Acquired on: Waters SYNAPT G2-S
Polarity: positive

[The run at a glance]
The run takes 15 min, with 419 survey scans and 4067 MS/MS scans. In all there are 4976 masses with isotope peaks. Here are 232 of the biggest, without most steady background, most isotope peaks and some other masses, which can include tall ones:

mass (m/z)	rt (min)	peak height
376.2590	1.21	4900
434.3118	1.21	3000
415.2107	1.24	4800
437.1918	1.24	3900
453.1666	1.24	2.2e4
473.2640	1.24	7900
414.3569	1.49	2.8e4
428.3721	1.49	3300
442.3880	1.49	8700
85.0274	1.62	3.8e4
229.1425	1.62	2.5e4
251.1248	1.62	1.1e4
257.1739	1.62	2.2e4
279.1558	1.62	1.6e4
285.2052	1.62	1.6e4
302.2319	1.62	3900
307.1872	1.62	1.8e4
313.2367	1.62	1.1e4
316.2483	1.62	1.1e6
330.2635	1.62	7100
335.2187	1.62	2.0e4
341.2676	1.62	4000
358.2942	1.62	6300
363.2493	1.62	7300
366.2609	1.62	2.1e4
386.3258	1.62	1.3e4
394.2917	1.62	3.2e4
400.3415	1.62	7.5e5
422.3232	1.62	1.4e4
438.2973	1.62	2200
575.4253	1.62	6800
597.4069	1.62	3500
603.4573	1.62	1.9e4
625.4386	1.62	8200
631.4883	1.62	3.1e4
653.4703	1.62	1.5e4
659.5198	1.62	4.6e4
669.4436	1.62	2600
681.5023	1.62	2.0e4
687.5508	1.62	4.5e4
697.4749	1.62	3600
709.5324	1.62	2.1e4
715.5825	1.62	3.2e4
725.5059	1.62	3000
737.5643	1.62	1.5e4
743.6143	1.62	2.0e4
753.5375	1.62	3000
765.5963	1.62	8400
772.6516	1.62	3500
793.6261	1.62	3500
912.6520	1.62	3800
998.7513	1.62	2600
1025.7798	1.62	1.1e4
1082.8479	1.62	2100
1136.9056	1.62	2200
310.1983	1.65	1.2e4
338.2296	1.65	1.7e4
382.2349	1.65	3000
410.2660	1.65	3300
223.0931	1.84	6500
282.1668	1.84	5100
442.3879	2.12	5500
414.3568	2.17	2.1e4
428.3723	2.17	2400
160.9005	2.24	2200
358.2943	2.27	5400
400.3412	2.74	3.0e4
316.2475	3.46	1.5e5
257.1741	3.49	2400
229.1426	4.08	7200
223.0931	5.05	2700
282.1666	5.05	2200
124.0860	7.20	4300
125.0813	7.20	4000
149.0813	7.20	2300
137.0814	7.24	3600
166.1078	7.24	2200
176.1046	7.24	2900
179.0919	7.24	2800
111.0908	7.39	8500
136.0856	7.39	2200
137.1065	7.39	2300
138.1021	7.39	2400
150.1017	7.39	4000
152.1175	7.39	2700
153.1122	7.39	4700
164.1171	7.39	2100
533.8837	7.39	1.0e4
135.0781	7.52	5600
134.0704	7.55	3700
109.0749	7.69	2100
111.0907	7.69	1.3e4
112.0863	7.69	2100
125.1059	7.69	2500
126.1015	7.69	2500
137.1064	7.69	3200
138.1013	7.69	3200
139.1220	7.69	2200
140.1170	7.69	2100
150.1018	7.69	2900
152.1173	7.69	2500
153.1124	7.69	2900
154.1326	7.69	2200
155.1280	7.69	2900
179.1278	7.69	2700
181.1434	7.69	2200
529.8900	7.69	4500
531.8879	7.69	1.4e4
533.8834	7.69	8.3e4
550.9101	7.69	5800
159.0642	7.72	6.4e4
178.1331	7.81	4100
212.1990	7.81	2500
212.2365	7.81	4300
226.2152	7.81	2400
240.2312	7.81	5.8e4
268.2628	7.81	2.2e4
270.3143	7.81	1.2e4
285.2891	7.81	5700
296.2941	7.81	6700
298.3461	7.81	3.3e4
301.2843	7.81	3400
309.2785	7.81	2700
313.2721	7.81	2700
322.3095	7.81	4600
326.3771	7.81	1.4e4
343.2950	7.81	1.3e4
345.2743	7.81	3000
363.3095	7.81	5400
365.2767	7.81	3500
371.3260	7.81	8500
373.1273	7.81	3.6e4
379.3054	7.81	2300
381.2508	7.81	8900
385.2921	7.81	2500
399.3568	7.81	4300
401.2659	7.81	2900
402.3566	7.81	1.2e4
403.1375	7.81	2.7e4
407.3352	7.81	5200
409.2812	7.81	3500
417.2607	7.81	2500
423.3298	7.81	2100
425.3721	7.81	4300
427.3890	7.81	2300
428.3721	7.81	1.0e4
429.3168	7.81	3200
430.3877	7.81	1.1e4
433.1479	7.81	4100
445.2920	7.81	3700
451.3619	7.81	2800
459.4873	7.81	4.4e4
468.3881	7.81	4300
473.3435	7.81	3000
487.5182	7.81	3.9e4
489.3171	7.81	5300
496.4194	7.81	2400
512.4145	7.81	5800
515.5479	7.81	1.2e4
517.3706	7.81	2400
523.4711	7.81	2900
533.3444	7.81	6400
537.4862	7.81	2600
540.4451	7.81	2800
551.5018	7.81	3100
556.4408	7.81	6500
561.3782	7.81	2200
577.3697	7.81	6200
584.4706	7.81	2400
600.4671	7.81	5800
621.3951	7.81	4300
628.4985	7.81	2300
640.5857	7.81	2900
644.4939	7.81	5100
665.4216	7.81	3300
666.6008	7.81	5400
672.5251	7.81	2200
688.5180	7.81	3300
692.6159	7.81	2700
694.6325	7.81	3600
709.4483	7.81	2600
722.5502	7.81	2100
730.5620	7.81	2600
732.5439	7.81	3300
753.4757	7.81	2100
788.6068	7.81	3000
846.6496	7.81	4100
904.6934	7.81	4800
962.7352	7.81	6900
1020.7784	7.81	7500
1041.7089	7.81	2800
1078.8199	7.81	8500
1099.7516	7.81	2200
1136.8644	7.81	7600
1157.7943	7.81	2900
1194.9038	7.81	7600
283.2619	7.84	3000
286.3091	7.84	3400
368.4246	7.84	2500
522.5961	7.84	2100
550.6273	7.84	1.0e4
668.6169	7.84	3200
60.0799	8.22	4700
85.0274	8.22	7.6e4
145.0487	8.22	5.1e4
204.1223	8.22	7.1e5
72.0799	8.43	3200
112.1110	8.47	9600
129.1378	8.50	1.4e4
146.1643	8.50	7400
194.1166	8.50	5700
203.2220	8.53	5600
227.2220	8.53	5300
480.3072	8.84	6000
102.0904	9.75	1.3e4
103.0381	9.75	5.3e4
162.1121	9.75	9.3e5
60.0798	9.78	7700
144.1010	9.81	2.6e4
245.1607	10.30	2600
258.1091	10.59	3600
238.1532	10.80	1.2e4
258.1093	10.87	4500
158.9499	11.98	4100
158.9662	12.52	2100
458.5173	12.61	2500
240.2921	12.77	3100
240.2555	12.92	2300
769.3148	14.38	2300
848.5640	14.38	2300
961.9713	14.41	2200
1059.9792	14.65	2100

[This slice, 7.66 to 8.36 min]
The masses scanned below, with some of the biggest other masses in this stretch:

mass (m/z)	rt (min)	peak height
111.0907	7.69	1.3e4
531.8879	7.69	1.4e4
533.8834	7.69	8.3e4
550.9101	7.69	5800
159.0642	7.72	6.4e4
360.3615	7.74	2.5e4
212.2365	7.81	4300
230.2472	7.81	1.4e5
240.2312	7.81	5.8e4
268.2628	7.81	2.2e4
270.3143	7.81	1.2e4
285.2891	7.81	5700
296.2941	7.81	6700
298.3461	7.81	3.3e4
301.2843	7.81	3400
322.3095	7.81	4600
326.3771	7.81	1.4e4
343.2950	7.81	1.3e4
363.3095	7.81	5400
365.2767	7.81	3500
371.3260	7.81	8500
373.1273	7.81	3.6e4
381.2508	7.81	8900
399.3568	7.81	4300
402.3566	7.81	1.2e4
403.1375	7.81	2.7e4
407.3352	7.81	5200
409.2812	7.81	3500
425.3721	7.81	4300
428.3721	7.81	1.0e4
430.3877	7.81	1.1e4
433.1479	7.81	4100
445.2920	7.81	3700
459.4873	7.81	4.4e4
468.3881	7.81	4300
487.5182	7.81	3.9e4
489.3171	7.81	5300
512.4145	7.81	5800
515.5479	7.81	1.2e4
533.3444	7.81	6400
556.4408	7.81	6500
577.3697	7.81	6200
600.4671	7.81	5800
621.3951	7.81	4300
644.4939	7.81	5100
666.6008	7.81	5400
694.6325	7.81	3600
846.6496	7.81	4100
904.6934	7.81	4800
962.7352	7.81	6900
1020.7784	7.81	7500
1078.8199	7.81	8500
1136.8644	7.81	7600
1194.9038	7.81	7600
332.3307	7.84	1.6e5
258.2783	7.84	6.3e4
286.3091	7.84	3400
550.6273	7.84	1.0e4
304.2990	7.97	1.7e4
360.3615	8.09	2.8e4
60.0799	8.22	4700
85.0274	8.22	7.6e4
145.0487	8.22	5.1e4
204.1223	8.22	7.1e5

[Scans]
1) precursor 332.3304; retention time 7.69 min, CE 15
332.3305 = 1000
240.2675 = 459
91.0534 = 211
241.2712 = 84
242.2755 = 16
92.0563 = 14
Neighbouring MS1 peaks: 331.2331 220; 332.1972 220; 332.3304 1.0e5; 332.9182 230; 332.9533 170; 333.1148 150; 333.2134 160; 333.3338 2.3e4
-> Benzyl-dimethyl-tetradecylammonium, CCCCCCCCCCCCCC[N+](C)(C)Cc1ccccc1 or a close isomer (C23H42N, [M]+). Likely class: Benzene and substituted derivatives.
Structure candidates for C23H42N [M]+, most likely first: 0.48 Benzyl-dimethyl-tetradecylammonium, CCCCCCCCCCCCCC[N+](C)(C)Cc1ccccc1 | 0.52 other
Peaks: 91.0534: C7H7+ | 240.2675: C16H34N+ loss of C7H8 | 332.3305: C23H42N+ precursor

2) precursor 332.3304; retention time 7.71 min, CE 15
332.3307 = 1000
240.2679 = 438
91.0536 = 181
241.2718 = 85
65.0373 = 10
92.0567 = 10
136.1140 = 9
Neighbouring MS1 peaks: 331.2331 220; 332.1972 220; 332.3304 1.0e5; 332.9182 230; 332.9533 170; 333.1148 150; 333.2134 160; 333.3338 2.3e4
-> Benzyl-dimethyl-tetradecylammonium, CCCCCCCCCCCCCC[N+](C)(C)Cc1ccccc1 or a close isomer (C23H42N, [M]+). Likely class: Benzene and substituted derivatives.
Structure candidates for C23H42N [M]+, most likely first: 0.48 Benzyl-dimethyl-tetradecylammonium, CCCCCCCCCCCCCC[N+](C)(C)Cc1ccccc1 | 0.52 other
Peaks: 91.0536: C7H7+ | 240.2679: C16H34N+ loss of C7H8 | 332.3307: C23H42N+ precursor

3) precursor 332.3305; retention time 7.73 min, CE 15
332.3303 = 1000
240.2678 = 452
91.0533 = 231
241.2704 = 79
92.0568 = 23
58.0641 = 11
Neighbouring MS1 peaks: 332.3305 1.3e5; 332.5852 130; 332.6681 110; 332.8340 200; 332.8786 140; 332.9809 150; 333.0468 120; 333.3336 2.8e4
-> Benzyl-dimethyl-tetradecylammonium, CCCCCCCCCCCCCC[N+](C)(C)Cc1ccccc1 or a close isomer (C23H42N, [M]+). Likely class: Benzene and substituted derivatives.
Structure candidates for C23H42N [M]+, most likely first: 0.48 Benzyl-dimethyl-tetradecylammonium, CCCCCCCCCCCCCC[N+](C)(C)Cc1ccccc1 | 0.52 other
Peaks: 91.0533: C7H7+ | 240.2678: C16H34N+ loss of C7H8 | 332.3303: C23H42N+ precursor

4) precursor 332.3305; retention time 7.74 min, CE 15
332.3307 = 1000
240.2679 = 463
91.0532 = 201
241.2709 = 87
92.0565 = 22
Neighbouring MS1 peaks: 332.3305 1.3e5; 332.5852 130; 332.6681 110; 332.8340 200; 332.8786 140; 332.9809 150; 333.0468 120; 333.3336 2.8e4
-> Benzyl-dimethyl-tetradecylammonium, CCCCCCCCCCCCCC[N+](C)(C)Cc1ccccc1 or a close isomer (C23H42N, [M]+). Likely class: Benzene and substituted derivatives.
Structure candidates for C23H42N [M]+, most likely first: 0.48 Benzyl-dimethyl-tetradecylammonium, CCCCCCCCCCCCCC[N+](C)(C)Cc1ccccc1 | 0.52 other
Peaks: 91.0532: C7H7+ | 240.2679: C16H34N+ loss of C7H8 | 332.3307: C23H42N+ precursor

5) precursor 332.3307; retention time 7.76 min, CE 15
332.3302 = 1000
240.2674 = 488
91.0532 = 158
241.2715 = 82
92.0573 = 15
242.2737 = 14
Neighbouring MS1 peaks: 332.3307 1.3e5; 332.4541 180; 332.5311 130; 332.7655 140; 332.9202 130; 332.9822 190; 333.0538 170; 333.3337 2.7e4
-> Benzyl-dimethyl-tetradecylammonium, CCCCCCCCCCCCCC[N+](C)(C)Cc1ccccc1 or a close isomer (C23H42N, [M]+). Likely class: Benzene and substituted derivatives.
Structure candidates for C23H42N [M]+, most likely first: 0.48 Benzyl-dimethyl-tetradecylammonium, CCCCCCCCCCCCCC[N+](C)(C)Cc1ccccc1 | 0.52 other
Peaks: 91.0532: C7H7+ | 240.2674: C16H34N+ loss of C7H8 | 332.3302: C23H42N+ precursor

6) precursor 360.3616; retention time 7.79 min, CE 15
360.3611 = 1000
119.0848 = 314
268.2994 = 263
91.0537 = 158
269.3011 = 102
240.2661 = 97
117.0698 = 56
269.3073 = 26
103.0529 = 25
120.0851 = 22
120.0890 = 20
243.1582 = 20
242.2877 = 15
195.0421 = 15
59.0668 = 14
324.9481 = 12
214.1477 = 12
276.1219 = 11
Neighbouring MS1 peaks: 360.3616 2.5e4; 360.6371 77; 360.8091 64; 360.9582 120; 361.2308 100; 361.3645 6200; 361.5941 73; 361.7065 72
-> Composition C25H46N+; not identified further. Likely class: Benzene and substituted derivatives.
Peaks: 91.0537: C7H7+ | 103.0529: C8H7+ | 117.0698: C9H9+ | 119.0848: C9H11+ | 240.2661: C16H34N+ | 268.2994: C18H38N+ loss of C7H8 | 360.3611: C25H46N+ precursor

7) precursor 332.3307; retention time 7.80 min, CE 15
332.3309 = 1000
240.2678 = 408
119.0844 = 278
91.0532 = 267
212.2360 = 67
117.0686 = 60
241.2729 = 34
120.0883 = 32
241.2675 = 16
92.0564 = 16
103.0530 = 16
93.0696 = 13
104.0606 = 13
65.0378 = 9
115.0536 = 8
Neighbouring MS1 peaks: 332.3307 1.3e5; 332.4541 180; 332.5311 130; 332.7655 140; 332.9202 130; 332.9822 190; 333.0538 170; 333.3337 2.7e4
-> Composition C23H42N+; not identified further. Likely class: Benzene and substituted derivatives.
Peaks: 91.0532: C7H7+ | 117.0686: C9H9+ | 119.0844: C9H11+ | 212.2360: C14H30N+ | 240.2678: C16H34N+ loss of C7H8 | 332.3309: C23H42N+ precursor

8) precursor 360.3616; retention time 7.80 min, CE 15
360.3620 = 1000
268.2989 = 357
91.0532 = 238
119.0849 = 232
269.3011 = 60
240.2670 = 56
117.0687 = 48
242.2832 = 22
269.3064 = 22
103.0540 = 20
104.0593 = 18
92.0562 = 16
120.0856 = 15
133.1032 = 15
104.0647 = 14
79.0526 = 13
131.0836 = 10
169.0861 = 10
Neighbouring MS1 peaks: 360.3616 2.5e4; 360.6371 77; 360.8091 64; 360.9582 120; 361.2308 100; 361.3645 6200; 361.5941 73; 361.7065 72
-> Composition C25H46N+; not identified further. Likely class: Benzene and substituted derivatives.
Peaks: 91.0532: C7H7+ | 103.0540: C8H7+ | 117.0687: C9H9+ | 119.0849: C9H11+ | 240.2670: C16H34N+ | 242.2832: C16H36N+ | 268.2989: C18H38N+ loss of C7H8 | 360.3620: C25H46N+ precursor

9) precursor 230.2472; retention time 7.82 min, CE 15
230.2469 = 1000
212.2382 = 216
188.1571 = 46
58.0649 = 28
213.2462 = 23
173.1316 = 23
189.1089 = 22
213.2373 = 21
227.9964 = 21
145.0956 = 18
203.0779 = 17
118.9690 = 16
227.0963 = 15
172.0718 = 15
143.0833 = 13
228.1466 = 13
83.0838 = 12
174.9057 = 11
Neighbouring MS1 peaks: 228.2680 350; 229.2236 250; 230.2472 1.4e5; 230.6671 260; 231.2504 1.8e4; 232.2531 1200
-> Ion formula probably C14H32NO+.
Structure candidates for C14H31NO [M+H]+, most likely first: 0.11 12-(dimethylamino)dodecan-6-ol, CCCCCC(O)CCCCCCN(C)C | 0.08 12-(dimethylamino)dodecan-2-ol, CC(O)CCCCCCCCCCN(C)C | 0.81 other
Peaks: 58.0649: C3H8N+ | 83.0838: C6H11+ | 212.2382: C14H30N+ loss of H2O | 230.2469: C14H32NO+ precursor

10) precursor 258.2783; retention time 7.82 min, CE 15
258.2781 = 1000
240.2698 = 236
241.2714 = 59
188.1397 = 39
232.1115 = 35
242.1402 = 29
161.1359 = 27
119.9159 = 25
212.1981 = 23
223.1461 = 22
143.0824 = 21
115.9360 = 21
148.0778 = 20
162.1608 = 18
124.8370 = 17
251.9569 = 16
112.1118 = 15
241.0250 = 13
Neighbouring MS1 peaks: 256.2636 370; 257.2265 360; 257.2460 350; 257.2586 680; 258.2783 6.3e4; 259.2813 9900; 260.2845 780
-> Tentative formulas, best first: C16H36NO+, score 0.67. Top candidate: [M+H]+ of C16H35NO. Assuming C16H36NO+: fragment formulas: 240.2698 C16H34N+, 112.1118 C7H14N+. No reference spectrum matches.

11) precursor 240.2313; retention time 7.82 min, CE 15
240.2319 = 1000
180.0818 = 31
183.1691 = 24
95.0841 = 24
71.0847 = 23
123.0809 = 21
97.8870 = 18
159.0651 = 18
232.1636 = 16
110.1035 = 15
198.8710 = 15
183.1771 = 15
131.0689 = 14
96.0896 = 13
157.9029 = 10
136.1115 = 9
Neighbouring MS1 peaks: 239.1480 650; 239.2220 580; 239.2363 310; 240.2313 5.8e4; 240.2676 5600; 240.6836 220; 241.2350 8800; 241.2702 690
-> Ion formula probably C15H30NO+. The call may need more than this one scan.

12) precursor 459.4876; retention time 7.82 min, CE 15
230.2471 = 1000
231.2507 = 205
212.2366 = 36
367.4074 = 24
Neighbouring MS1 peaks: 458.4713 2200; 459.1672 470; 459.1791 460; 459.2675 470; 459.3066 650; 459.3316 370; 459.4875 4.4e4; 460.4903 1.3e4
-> Appears at about the same time as scan 9, and together they fit one molecule, C14H31NO, as [M+H]+ there and [2M+H]+ here. The ion is then C28H63N2O2+.
Peaks: 230.2471: C14H32NO+

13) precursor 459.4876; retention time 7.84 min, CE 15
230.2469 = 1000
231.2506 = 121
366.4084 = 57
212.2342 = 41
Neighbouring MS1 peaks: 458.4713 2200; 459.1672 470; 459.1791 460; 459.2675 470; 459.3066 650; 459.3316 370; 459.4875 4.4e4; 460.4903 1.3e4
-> Appears at about the same time as scan 9, and the two masses fit one molecule, C14H31NO, as [M+H]+ there and [2M+H]+ here. The ion is then C28H63N2O2+.
Peaks: 212.2342: C14H30N+ | 230.2469: C14H32NO+ | 366.4084: C25H52N+

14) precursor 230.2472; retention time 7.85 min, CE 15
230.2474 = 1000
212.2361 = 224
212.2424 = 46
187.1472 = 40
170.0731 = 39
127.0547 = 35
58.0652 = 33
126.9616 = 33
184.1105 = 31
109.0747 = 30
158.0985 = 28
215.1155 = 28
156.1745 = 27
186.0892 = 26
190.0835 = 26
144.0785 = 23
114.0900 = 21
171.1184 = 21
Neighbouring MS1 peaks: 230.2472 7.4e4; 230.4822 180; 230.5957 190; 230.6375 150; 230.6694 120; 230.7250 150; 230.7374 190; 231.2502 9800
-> Ion formula probably C14H32NO+.

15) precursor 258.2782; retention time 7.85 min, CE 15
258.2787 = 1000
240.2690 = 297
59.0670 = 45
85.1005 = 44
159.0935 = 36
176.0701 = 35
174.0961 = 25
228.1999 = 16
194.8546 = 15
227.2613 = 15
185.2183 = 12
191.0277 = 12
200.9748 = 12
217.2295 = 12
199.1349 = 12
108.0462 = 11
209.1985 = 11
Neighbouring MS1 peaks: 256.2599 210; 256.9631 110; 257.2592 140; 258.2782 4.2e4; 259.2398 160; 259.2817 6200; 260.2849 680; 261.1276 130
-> Ion formula probably C16H36NO+.
Structure candidates for C16H35NO [M+H]+, most likely first: 0.17 16-aminohexadecan-1-ol, NCCCCCCCCCCCCCCCCO | 0.83 other
Peaks: 85.1005: C6H13+ | 240.2690: C16H34N+ loss of H2O | 258.2787: C16H36NO+ precursor

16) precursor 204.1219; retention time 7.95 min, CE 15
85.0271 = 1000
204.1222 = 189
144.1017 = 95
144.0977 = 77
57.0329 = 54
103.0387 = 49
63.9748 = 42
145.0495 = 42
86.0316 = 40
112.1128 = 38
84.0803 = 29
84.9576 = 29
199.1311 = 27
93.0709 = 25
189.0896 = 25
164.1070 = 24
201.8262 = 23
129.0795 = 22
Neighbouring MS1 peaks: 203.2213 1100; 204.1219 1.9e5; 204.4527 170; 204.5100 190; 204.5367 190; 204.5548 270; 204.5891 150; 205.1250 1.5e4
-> Composition C9H18NO4+; not identified further.
Peaks: 57.0329: C3H5O+ | 85.0271: C4H5O2+ | 103.0387: C4H7O3+ | 144.1017: C7H14NO2+ loss of C2H4O2 | 145.0495: C6H9O4+ loss of C3H9N | 204.1222: C9H18NO4+ precursor

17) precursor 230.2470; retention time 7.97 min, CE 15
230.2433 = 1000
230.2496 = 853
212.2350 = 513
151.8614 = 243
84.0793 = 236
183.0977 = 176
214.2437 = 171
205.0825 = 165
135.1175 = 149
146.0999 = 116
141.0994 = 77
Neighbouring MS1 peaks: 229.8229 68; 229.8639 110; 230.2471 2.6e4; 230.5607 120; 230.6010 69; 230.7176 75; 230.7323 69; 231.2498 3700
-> Ion formula probably C14H32NO+.

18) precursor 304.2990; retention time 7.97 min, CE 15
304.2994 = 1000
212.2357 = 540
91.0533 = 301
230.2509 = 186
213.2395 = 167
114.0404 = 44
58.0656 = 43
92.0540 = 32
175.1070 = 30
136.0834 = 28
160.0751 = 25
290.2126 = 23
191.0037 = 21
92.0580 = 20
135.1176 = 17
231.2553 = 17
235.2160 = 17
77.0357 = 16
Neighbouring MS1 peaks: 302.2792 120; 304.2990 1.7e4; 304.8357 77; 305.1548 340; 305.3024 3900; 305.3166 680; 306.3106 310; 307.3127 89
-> Tentatively Benzododecinium, CCCCCCCCCCCC[N+](C)(C)Cc1ccccc1 or a related isomer (C21H38N, [M]+). Likely class: Benzene and substituted derivatives. A better scan would help confirm this.
Peaks: 58.0656: C3H8N+ | 91.0533: C7H7+ | 212.2357: C14H30N+ loss of C7H8 | 304.2994: C21H38N+ precursor

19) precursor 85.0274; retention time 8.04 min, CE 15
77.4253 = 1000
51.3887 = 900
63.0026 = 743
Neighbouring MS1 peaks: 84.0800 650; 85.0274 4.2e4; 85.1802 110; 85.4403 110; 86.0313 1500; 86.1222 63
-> Elutes with scan 16, whose fragments include this mass, so it may be a piece formed before the scan. From this scan alone: Composition C4H5O2+; not identified further. Possibly formed in the source. Much of the strong signal is not assigned to this ion.

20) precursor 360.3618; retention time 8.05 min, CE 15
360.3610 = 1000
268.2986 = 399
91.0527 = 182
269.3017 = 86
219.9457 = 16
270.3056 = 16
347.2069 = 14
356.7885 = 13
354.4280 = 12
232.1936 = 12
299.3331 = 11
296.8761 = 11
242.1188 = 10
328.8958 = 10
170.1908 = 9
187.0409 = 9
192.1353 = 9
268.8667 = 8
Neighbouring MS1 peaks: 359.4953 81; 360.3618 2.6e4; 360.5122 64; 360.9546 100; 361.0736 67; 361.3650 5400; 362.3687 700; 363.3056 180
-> Likely Cetalkonium, CCCCCCCCCCCCCCCC[N+](C)(C)Cc1ccccc1 or a close isomer (C25H46N, [M]+). A better scan would help confirm this.
Peaks: 91.0527: C7H7+ | 268.2986: C18H38N+ loss of C7H8 | 360.3610: C25H46N+ precursor

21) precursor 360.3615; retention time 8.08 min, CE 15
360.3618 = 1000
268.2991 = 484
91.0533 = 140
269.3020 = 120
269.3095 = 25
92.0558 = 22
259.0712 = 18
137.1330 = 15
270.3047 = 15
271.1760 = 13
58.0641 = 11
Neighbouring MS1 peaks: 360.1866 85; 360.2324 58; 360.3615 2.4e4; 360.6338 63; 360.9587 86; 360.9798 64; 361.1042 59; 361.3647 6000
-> Likely Cetalkonium, CCCCCCCCCCCCCCCC[N+](C)(C)Cc1ccccc1 or a close isomer (C25H46N, [M]+). A better scan would help confirm this.
Peaks: 91.0533: C7H7+ | 268.2991: C18H38N+ loss of C7H8 | 360.3618: C25H46N+ precursor

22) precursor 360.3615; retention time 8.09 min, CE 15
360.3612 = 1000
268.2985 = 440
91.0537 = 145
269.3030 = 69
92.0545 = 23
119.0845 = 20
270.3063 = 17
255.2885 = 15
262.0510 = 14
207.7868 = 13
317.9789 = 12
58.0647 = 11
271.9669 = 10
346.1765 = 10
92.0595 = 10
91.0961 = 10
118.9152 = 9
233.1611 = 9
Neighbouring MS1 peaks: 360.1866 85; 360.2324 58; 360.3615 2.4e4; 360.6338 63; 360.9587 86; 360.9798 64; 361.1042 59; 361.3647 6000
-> Likely Cetalkonium, CCCCCCCCCCCCCCCC[N+](C)(C)Cc1ccccc1 or a close isomer (C25H46N, [M]+). A better scan would help confirm this.
Peaks: 91.0537: C7H7+ | 119.0845: C9H11+ | 268.2985: C18H38N+ loss of C7H8 | 360.3612: C25H46N+ precursor

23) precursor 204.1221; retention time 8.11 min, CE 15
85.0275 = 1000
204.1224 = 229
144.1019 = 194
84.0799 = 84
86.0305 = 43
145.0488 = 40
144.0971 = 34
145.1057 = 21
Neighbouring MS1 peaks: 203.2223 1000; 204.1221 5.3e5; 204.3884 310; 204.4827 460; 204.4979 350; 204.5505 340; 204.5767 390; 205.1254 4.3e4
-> Tentatively Acetylcarnitine, CC(=O)OC(CC(=O)O)C[N+](C)(C)C or a related isomer (C9H18NO4, [M]+).
Peaks: 84.0799: C5H10N+ | 85.0275: C4H5O2+ | 144.1019: C7H14NO2+ loss of C2H4O2 | 145.0488: C6H9O4+ loss of C3H9N | 204.1224: C9H18NO4+ precursor

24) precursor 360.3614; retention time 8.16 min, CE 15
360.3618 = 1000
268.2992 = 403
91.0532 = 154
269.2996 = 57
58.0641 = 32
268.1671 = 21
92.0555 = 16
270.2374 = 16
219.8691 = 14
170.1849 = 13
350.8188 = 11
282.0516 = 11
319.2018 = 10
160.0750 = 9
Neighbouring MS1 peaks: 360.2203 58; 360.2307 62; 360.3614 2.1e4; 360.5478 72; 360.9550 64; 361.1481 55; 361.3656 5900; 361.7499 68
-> Tentative formulas, best first: C25H46N+, score 0.67. Assuming C25H46N+: assigned ions: 268.2992 C18H38N+, 91.0532 C7H7+, 58.0641 C3H8N+. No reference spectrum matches.

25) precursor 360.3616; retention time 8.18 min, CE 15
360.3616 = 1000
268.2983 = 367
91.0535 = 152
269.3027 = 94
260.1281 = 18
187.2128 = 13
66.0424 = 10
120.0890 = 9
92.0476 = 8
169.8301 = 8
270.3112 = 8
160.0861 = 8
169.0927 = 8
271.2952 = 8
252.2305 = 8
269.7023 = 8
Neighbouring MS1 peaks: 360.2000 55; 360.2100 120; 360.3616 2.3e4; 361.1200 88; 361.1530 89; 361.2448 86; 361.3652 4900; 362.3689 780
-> Tentative formulas, best first: C25H46N+, score 0.72. Assuming C25H46N+: peaks explained: 268.2983 C18H38N+, 91.0535 C7H7+. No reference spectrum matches.

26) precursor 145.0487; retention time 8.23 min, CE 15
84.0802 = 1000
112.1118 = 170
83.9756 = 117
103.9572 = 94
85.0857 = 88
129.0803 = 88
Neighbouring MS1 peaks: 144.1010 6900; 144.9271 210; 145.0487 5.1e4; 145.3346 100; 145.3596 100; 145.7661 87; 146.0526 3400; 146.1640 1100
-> No confident formula. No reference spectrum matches.

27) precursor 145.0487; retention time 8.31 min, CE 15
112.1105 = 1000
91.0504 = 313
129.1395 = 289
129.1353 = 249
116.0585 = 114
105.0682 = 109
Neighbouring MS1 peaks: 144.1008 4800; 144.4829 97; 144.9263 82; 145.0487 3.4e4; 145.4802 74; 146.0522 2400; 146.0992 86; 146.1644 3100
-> No confident formula. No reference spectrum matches.

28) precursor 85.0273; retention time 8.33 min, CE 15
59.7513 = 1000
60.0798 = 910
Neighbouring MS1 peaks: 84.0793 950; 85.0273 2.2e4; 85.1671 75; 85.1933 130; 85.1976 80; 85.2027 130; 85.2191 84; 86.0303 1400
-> This mass peaks at the same time as that of scan 23, whose fragments include this mass, so it may be a piece broken off in the ion source. From this scan alone: Composition C4H5O2+; not identified further. Possibly formed in the source. Much of the strong signal is not assigned to this ion.

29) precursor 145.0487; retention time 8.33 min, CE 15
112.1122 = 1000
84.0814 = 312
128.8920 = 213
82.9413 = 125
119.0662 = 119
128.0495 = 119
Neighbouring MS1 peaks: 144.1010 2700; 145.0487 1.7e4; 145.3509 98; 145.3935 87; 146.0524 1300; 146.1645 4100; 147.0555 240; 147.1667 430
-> No confident formula. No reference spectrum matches.

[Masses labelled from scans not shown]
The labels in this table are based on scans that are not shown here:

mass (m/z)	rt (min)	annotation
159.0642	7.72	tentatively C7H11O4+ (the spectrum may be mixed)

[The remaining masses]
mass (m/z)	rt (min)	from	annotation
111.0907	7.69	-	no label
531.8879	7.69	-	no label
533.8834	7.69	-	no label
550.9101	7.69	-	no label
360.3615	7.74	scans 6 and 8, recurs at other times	C25H46N+ (perhaps background, or a peak's tail)
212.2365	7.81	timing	probably [M+H-H2O]+ of the molecule that gives 230.2472 (tentatively C14H31NO)
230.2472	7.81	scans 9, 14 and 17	tentatively C14H32NO+, which with 212.2365 and 459.4873 fits [M+H]+ of C14H31NO
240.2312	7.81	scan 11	tentatively C15H30NO+
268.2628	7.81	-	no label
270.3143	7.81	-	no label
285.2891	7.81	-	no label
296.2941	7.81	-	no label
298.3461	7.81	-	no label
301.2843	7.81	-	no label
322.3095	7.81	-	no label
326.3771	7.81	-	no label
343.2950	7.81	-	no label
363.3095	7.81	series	probably a PEG-type polymer or detergent, one of a series 44.026 Da apart in neutral mass
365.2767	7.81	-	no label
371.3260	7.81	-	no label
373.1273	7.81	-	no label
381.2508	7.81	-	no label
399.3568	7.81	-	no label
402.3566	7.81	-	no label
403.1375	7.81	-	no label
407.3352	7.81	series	probably a PEG-type polymer or detergent, one of a series 44.026 Da apart in neutral mass
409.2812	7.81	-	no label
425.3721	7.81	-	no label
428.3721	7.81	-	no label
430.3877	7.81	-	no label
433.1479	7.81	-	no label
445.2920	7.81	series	probably a PEG-type polymer or detergent, one of a series 44.026 Da apart in neutral mass
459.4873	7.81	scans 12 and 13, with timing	probably [2M+H]+ of the molecule that gives 230.2472 (tentatively C14H31NO)
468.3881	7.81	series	probably a PEG-type polymer or detergent, one of a series 44.026 Da apart in neutral mass
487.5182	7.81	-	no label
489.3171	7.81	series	probably a PEG-type polymer or detergent, one of a series 44.026 Da apart in neutral mass
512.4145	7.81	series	probably a PEG-type polymer or detergent, one of a series 44.026 Da apart in neutral mass
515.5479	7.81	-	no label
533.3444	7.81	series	probably a PEG-type polymer or detergent, one of a series 44.026 Da apart in neutral mass
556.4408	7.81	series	probably a PEG-type polymer or detergent, one of a series 44.026 Da apart in neutral mass
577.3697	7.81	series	probably a PEG-type polymer or detergent, one of a series 44.026 Da apart in neutral mass
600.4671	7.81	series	probably a PEG-type polymer or detergent, one of a series 44.026 Da apart in neutral mass
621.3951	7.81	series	probably a PEG-type polymer or detergent, one of a series 44.026 Da apart in neutral mass
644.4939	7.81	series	probably a PEG-type polymer or detergent, one of a series 44.026 Da apart in neutral mass
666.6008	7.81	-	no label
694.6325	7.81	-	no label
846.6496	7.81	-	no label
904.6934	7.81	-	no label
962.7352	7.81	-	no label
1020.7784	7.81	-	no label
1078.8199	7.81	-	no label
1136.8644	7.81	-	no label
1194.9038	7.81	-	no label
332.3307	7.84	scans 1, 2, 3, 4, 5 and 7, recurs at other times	Benzyl-dimethyl-tetradecylammonium or an isomer, C23H42N [M]+, usually a lab contaminant (perhaps background, or a peak's tail)
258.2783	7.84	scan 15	tentatively C16H36NO+
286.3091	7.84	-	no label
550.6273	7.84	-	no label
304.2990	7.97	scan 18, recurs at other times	tentatively Benzododecinium or an isomer, C21H38N [M]+, usually a lab contaminant (perhaps background, or a peak's tail)
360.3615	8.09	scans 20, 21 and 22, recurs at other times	likely Cetalkonium or an isomer, C25H46N [M]+, usually a lab contaminant (perhaps background, or a peak's tail)
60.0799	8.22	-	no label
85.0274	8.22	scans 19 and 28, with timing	C4H5O2+, probably an in-source fragment of the molecule that gives 204.1223 (tentatively Acetylcarnitine or an isomer)
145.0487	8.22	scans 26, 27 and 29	no label
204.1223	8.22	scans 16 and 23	tentatively Acetylcarnitine or an isomer, C9H18NO4 [M]+

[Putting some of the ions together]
- At 7.81 min, 3 masses probably come from one molecule, C14H31NO: 230.2472 [M+H]+, 212.2365 [M+H-H2O]+ and 459.4873 [2M+H]+.
- At 8.22 min, 2 masses probably come from one molecule, tentatively Acetylcarnitine or an isomer (C9H18NO4): 204.1223 [M]+ and 85.0274 fragment.